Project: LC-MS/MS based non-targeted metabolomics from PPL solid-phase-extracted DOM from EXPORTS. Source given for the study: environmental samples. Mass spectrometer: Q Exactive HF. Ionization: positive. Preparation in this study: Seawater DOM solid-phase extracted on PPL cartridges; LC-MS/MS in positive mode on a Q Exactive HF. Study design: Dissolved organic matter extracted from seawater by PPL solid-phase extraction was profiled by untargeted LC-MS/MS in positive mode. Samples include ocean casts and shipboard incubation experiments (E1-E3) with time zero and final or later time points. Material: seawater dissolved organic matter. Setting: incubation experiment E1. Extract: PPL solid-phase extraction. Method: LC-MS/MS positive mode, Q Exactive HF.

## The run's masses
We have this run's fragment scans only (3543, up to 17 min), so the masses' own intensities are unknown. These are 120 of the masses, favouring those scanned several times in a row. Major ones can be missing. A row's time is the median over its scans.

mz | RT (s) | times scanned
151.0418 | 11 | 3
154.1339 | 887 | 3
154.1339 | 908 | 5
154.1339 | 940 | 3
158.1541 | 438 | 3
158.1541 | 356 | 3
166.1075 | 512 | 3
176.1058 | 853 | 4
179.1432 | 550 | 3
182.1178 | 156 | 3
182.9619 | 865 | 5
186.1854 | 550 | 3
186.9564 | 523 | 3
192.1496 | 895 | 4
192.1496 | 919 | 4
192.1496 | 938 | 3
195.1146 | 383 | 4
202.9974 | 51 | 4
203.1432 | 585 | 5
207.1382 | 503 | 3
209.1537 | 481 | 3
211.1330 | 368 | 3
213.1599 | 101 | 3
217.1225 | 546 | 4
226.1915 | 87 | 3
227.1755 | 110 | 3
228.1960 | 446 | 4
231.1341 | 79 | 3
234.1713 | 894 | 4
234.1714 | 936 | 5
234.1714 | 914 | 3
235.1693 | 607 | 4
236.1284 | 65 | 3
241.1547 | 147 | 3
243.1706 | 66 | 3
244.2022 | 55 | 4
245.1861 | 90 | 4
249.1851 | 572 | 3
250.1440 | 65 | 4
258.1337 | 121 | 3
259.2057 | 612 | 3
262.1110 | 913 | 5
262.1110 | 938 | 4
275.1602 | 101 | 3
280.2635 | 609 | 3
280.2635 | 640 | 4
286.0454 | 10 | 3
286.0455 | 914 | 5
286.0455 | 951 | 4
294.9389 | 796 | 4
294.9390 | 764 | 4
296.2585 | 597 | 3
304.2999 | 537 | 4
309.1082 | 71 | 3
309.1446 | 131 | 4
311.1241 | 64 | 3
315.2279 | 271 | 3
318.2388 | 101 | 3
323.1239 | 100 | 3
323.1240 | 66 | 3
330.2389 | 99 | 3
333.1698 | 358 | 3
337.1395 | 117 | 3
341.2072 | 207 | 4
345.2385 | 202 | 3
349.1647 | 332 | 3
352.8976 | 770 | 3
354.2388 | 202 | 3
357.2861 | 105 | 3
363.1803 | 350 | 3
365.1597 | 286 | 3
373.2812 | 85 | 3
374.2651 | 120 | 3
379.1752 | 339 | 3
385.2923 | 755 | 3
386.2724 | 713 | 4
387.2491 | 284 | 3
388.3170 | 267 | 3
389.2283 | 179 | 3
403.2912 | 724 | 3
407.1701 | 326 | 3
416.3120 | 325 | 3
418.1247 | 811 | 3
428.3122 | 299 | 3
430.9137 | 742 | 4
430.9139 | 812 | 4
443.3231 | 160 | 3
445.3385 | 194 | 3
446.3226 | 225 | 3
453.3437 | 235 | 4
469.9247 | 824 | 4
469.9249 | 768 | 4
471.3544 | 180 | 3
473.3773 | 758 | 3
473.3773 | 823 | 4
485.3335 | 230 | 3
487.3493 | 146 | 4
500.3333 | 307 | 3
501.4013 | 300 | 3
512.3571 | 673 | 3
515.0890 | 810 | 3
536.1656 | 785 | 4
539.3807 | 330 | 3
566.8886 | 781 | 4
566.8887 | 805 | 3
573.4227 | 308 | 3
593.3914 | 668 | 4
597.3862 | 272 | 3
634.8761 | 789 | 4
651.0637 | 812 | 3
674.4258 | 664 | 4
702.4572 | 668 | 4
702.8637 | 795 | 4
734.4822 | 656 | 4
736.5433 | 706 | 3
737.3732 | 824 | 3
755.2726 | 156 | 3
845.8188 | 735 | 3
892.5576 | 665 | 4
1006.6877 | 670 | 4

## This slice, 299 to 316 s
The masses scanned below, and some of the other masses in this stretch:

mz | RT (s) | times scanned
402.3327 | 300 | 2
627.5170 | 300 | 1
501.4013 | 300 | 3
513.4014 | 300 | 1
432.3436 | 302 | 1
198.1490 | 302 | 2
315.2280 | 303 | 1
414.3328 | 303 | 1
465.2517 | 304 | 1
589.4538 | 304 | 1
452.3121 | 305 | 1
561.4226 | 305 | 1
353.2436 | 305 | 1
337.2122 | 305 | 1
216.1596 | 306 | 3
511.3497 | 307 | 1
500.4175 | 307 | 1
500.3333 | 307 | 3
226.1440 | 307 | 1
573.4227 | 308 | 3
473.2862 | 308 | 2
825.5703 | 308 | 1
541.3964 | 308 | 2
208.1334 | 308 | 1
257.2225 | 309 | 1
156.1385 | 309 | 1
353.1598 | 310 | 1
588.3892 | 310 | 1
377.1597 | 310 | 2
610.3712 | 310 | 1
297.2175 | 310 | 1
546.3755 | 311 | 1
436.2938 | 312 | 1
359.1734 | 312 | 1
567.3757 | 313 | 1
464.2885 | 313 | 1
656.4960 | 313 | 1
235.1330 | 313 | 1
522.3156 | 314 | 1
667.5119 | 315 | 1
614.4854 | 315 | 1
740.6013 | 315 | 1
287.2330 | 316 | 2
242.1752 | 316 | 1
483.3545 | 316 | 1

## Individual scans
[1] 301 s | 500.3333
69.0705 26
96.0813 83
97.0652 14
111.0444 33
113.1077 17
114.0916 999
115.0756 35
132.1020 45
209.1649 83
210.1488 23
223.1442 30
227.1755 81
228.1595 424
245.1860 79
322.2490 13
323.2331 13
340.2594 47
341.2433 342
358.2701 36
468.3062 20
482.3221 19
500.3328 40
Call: Likely formula C25H45N3O7 ([M+H]+, ion C25H46N3O7+). Confidence 0.99. Class: Fatty Acyls.
Structure candidates for C25H45N3O7 [M+H]+, most likely first:
COC(=O)CCCCC(=O)NCCCCCC(=O)NCCCCCC(=O)NCCCCCC(=O)O (in silico), p=13%
something else, p=87%
Annotated peaks:
500.3328 precursor
245.1860 C12H25N2O3+
228.1595 C12H22NO3+
227.1755 C12H23N2O2+
209.1649 C12H21N2O+
132.1020 C6H14NO2+
114.0916 C6H12NO+
96.0813 C6H10N+

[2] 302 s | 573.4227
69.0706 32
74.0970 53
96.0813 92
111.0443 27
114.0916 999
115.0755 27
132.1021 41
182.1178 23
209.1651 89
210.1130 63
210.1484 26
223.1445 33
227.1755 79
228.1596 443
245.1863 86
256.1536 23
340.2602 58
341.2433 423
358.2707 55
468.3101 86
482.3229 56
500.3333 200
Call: Likely formula C29H53N3O7 ([M+NH4]+, ion C29H57N4O7+). This scan alone may not settle the call. Confidence 0.78.
Structure candidates for C29H53N3O7 [M+NH4]+, most likely first:
COC(=O)CCCCCNC(=O)CCCCCNC(=O)CCCCCNC(=O)CCCCC(=O)OC(C)(C)C (in silico), p=11%
something else, p=89%
Annotated peaks:
500.3333 C25H46N3O7+ (loss of C4H11N)
358.2707 C18H36N3O4+
340.2602 C18H34N3O3+
245.1863 C12H25N2O3+
228.1596 C12H22NO3+
227.1755 C12H23N2O2+
210.1130 C11H16NO3+
209.1651 C12H21N2O+
132.1021 C6H14NO2+
114.0916 C6H12NO+
96.0813 C6H10N+
74.0970 C4H12N+

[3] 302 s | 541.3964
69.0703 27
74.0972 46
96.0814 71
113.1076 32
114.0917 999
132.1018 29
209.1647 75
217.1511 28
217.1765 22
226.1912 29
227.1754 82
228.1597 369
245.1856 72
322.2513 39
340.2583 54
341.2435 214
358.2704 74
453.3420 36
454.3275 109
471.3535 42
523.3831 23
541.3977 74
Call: Fragments with one fitting formula: 114.0917 C6H12NO+, 96.0814 C6H10N+.

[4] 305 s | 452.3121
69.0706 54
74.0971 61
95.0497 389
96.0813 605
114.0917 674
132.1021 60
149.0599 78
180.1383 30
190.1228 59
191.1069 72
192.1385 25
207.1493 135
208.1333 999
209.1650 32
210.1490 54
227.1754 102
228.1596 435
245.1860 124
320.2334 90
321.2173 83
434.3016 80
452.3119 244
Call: Likely formula C24H41N3O5 ([M+H]+, ion C24H42N3O5+). Confidence 0.78.
Annotated peaks:
452.3119 precursor
434.3016 C24H40N3O4+ (loss of H2O)
245.1860 C12H25N2O3+
228.1596 C12H22NO3+
227.1754 C12H23N2O2+
210.1490 C12H20NO2+
208.1333 C12H18NO2+
207.1493 C12H19N2O+
191.1069 C12H15O2+
190.1228 C12H16NO+
149.0599 C9H9O2+
132.1021 C6H14NO2+
114.0917 C6H12NO+
96.0813 C6H10N+
95.0497 C6H7O+
74.0971 C4H12N+
69.0706 C5H9+

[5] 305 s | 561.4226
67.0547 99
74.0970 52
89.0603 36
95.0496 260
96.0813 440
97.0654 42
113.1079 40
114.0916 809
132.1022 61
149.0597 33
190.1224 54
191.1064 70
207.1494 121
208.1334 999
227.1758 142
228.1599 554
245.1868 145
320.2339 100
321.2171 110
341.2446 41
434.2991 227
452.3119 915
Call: Fragments with one fitting formula: 132.1022 C6H14NO2+, 114.0916 C6H12NO+, 96.0813 C6H10N+, 95.0496 C6H7O+, 74.0970 C4H12N+, 67.0547 C5H7+.

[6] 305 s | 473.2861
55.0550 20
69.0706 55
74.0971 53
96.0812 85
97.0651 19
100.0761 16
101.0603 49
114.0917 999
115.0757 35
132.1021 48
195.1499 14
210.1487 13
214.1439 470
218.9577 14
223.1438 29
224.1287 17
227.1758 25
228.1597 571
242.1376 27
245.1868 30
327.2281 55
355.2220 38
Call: Fragments with one fitting formula: 114.0917 C6H12NO+, 96.0812 C6H10N+, 74.0971 C4H12N+, 69.0706 C5H9+.

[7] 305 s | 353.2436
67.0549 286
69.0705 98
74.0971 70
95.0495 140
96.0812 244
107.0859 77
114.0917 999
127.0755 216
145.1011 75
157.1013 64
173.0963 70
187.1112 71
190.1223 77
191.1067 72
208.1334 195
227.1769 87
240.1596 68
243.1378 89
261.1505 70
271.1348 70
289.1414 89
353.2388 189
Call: Best ion formula, uncertain: C19H33N2O4+. Another ion of the same compound would help confirm this. Confidence 0.66.
Annotated peaks:
243.1378 C16H19O2+
240.1596 C13H22NO3+
227.1769 C12H23N2O2+
208.1334 C12H18NO2+
191.1067 C12H15O2+
173.0963 C12H13O+
157.1013 C12H13+
145.1011 C11H13+
127.0755 C7H11O2+
114.0917 C6H12NO+
107.0859 C8H11+
96.0812 C6H10N+
95.0495 C6H7O+
74.0971 C4H12N+
69.0705 C5H9+
67.0549 C5H7+

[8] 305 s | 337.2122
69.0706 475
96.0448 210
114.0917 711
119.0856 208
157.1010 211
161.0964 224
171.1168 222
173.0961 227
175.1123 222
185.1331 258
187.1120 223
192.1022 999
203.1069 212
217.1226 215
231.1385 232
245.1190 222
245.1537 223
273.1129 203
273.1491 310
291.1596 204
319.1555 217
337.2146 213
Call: Likely formula C18H28N2O4 ([M+H]+, ion C18H29N2O4+). This scan alone may not settle the call. Confidence 0.84.
Annotated peaks:
337.2146 precursor
291.1596 C17H23O4+ (loss of CH6N2)
273.1491 C17H21O3+
245.1537 C16H21O2+ (loss of C2H8N2O2)
245.1190 C15H17O3+
231.1385 C15H19O2+
217.1226 C14H17O2+
203.1069 C13H15O2+
192.1022 C11H14NO2+
187.1120 C13H15O+
185.1331 C14H17+
175.1123 C12H15O+
173.0961 C12H13O+
171.1168 C13H15+
161.0964 C11H13O+
157.1010 C12H13+
119.0856 C9H11+
114.0917 C6H12NO+
96.0448 C5H6NO+
69.0706 C5H9+

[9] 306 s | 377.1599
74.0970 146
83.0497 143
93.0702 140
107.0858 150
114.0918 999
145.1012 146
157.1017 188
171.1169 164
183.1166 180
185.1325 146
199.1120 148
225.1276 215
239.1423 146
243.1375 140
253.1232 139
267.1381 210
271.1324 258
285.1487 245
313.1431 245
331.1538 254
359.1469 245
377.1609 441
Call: Likely formula C20H24O7 ([M+H]+, ion C20H25O7+). Confidence 0.85.
Annotated peaks:
377.1609 precursor
285.1487 C18H21O3+ (loss of C2H4O4)
267.1381 C18H19O2+
253.1232 C17H17O2+
225.1276 C16H17O+
199.1120 C14H15O+
185.1325 C14H17+
183.1166 C14H15+
171.1169 C13H15+
157.1017 C12H13+
145.1012 C11H13+
107.0858 C8H11+
93.0702 C7H9+
83.0497 C5H7O+

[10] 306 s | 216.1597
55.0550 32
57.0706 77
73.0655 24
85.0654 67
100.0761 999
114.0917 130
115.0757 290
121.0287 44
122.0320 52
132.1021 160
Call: Level 3: related to the [M+H]+ ion of Val-C5:0, CCCCC(=O)NC(C(=O)O)C(C)C, with +CH2 (+14.0157 Da). Likely C11H21NO3, observed as [M+H]+. Most simply one more CH2 (methylated form or homolog), position undetermined.
Annotated peaks:
132.1021 C6H14NO2+ (loss of C5H8O)
115.0757 C6H11O2+
114.0917 C6H12NO+
100.0761 C5H10NO+
85.0654 C5H9O+
73.0655 C4H9O+
57.0706 C4H9+

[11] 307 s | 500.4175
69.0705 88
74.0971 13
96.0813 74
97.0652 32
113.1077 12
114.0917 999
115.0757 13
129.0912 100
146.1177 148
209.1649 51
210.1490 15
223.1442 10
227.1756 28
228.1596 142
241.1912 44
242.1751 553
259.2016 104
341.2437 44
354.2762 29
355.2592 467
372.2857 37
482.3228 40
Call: Fragments with one fitting formula: 146.1177 C7H16NO2+, 129.0912 C7H13O2+, 114.0917 C6H12NO+, 96.0813 C6H10N+, 69.0705 C5H9+.

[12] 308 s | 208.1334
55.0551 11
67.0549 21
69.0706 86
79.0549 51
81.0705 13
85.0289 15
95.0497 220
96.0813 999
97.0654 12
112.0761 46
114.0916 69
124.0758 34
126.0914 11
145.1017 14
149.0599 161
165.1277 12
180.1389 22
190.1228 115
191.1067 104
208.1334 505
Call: Ion formula C12H18NO2+; adduct and structure open. Confidence 0.99.
Annotated peaks:
208.1334 precursor
191.1067 C12H15O2+ (loss of NH3)
190.1228 C12H16NO+ (loss of H2O)
149.0599 C9H9O2+ (loss of C3H9N)
114.0916 C6H12NO+ (loss of C6H6O)
112.0761 C6H10NO+ (loss of C6H8O)
96.0813 C6H10N+
95.0497 C6H7O+
79.0549 C6H7+
69.0706 C5H9+

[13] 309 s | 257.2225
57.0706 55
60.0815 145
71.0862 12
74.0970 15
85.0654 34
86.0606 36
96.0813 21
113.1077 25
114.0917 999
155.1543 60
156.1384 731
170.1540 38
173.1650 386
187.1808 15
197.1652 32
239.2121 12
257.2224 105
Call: Ion formula C14H29N2O2+; adduct and structure open. Confidence 0.99.
Annotated peaks:
257.2224 precursor
173.1650 C9H21N2O+ (loss of C5H8O)
156.1384 C9H18NO+
155.1543 C9H19N2+
114.0917 C6H12NO+
60.0815 C3H10N+
57.0706 C4H9+

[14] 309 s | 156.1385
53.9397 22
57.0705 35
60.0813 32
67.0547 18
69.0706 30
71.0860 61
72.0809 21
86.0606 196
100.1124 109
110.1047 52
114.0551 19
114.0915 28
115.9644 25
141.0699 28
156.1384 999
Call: Ion formula C9H18NO+; adduct and structure open. May be an in-source fragment. Confidence 1.00.
Annotated peaks:
156.1384 precursor
114.0915 C6H12NO+ (loss of C3H6)
100.1124 C6H14N+ (loss of C3H4O)
86.0606 C4H8NO+ (loss of C5H10)
72.0809 C4H10N+ (loss of C5H8O)
71.0860 C5H11+ (loss of C4H7NO)
69.0706 C5H9+ (loss of C4H9NO)
67.0547 C5H7+ (loss of C4H11NO)
60.0813 C3H10N+ (loss of C6H8O)
57.0705 C4H9+ (loss of C5H9NO)

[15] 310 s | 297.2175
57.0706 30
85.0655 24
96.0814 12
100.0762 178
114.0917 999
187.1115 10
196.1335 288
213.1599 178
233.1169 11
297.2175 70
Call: Best ion formula, uncertain: C16H29N2O3+. Another ion of the same compound would help confirm this. Confidence 0.83.
Annotated peaks:
297.2175 precursor
213.1599 C11H21N2O2+ (loss of C5H8O)
196.1335 C11H18NO2+
114.0917 C6H12NO+
100.0762 C5H10NO+

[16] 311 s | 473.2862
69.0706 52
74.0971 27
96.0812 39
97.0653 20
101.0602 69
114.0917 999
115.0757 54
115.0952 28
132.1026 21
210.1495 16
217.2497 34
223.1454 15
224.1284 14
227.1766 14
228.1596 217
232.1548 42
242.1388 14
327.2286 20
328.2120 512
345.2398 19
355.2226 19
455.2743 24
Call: Fragments with one fitting formula: 115.0757 C6H11O2+, 114.0917 C6H12NO+, 101.0602 C5H9O2+, 69.0706 C5H9+.

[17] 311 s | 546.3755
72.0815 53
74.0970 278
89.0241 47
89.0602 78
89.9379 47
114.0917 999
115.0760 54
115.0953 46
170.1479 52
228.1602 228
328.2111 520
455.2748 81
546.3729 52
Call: Fragments with one fitting formula: 115.0760 C6H11O2+, 114.0917 C6H12NO+, 89.0602 C4H9O2+, 74.0970 C4H12N+.

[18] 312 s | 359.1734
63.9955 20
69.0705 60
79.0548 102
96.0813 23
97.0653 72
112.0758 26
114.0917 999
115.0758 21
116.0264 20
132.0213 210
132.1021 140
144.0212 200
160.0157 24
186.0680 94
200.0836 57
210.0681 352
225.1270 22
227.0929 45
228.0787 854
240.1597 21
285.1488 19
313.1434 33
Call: Fragments with one fitting formula: 132.1021 C6H14NO2+, 114.0917 C6H12NO+, 97.0653 C6H9O+, 79.0548 C6H7+, 69.0705 C5H9+.

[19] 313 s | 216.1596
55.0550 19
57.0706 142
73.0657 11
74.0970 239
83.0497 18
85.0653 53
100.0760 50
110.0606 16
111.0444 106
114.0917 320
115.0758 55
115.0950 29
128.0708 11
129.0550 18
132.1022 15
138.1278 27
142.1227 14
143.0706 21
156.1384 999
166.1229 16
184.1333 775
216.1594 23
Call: Ion formula C11H22NO3+; adduct and structure open. Confidence 1.00.
Annotated peaks:
216.1594 precursor
184.1333 C10H18NO2+ (loss of CH4O)
156.1384 C9H18NO+ (loss of C2H4O2)
115.0758 C6H11O2+
114.0917 C6H12NO+
111.0444 C6H7O2+
100.0760 C5H10NO+
85.0653 C5H9O+
74.0970 C4H12N+
57.0706 C4H9+

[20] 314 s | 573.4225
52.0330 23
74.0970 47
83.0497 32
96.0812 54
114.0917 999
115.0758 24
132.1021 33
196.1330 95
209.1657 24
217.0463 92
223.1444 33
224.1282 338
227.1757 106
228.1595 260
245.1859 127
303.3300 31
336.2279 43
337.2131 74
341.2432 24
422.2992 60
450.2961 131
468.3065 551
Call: Likely formula C29H53N3O7 ([M+NH4]+, ion C29H57N4O7+). This scan alone may not settle the call. Confidence 0.81.
Structure candidates for C29H53N3O7 [M+NH4]+, most likely first:
COC(=O)CCCCCNC(=O)CCCCCNC(=O)CCCCCNC(=O)CCCCC(=O)OC(C)(C)C (in silico), p=11%
something else, p=89%
Annotated peaks:
245.1859 C12H25N2O3+
228.1595 C12H22NO3+
227.1757 C12H23N2O2+
224.1282 C12H18NO3+
217.0463 C7H9N2O6+
196.1330 C11H18NO2+
114.0917 C6H12NO+
96.0812 C6H10N+
74.0970 C4H12N+

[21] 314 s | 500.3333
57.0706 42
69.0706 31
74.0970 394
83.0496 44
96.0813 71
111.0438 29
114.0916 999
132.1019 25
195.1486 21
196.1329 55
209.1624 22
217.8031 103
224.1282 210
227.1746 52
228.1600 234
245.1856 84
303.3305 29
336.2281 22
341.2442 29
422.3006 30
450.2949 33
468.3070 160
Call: Likely formula C25H45N3O7 ([M+H]+, ion C25H46N3O7+). Confidence 0.95. Class: Fatty Acyls.
Annotated peaks:
228.1600 C12H22NO3+
224.1282 C12H18NO3+
196.1329 C11H18NO2+
114.0916 C6H12NO+
96.0813 C6H10N+
83.0496 C5H7O+
74.0970 C4H12N+
57.0706 C4H9+

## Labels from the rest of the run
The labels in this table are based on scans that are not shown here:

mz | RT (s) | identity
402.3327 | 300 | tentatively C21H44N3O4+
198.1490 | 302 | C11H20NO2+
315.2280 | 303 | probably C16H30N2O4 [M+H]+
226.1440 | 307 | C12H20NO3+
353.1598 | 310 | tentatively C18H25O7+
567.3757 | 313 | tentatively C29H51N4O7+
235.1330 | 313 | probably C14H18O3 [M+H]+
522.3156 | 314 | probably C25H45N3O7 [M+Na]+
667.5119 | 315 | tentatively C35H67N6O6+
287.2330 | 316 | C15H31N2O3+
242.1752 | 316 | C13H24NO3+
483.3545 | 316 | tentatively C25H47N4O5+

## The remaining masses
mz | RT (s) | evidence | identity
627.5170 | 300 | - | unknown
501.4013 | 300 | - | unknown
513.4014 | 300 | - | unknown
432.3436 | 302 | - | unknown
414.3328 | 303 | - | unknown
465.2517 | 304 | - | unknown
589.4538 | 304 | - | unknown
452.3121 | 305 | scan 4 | probably C24H41N3O5 [M+H]+
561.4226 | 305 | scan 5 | unknown
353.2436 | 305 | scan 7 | tentatively C19H33N2O4+
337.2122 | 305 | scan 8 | probably C18H28N2O4 [M+H]+
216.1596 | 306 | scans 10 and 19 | probably C11H21NO3 [M+H]+
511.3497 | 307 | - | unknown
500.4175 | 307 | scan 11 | unknown
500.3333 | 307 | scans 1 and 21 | probably C25H45N3O7 [M+H]+
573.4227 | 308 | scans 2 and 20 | probably C29H53N3O7 [M+NH4]+
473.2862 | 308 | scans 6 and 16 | unknown
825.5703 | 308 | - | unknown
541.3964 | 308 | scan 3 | unknown
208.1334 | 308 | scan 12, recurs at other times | C12H18NO2+ (perhaps background, or a peak's tail)
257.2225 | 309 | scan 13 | C14H29N2O2+
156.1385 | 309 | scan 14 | C9H18NO+
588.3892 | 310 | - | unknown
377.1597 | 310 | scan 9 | probably C20H24O7 [M+H]+
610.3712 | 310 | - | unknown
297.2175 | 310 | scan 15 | tentatively C16H29N2O3+
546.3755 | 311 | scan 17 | unknown
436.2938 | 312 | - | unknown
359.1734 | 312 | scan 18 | unknown
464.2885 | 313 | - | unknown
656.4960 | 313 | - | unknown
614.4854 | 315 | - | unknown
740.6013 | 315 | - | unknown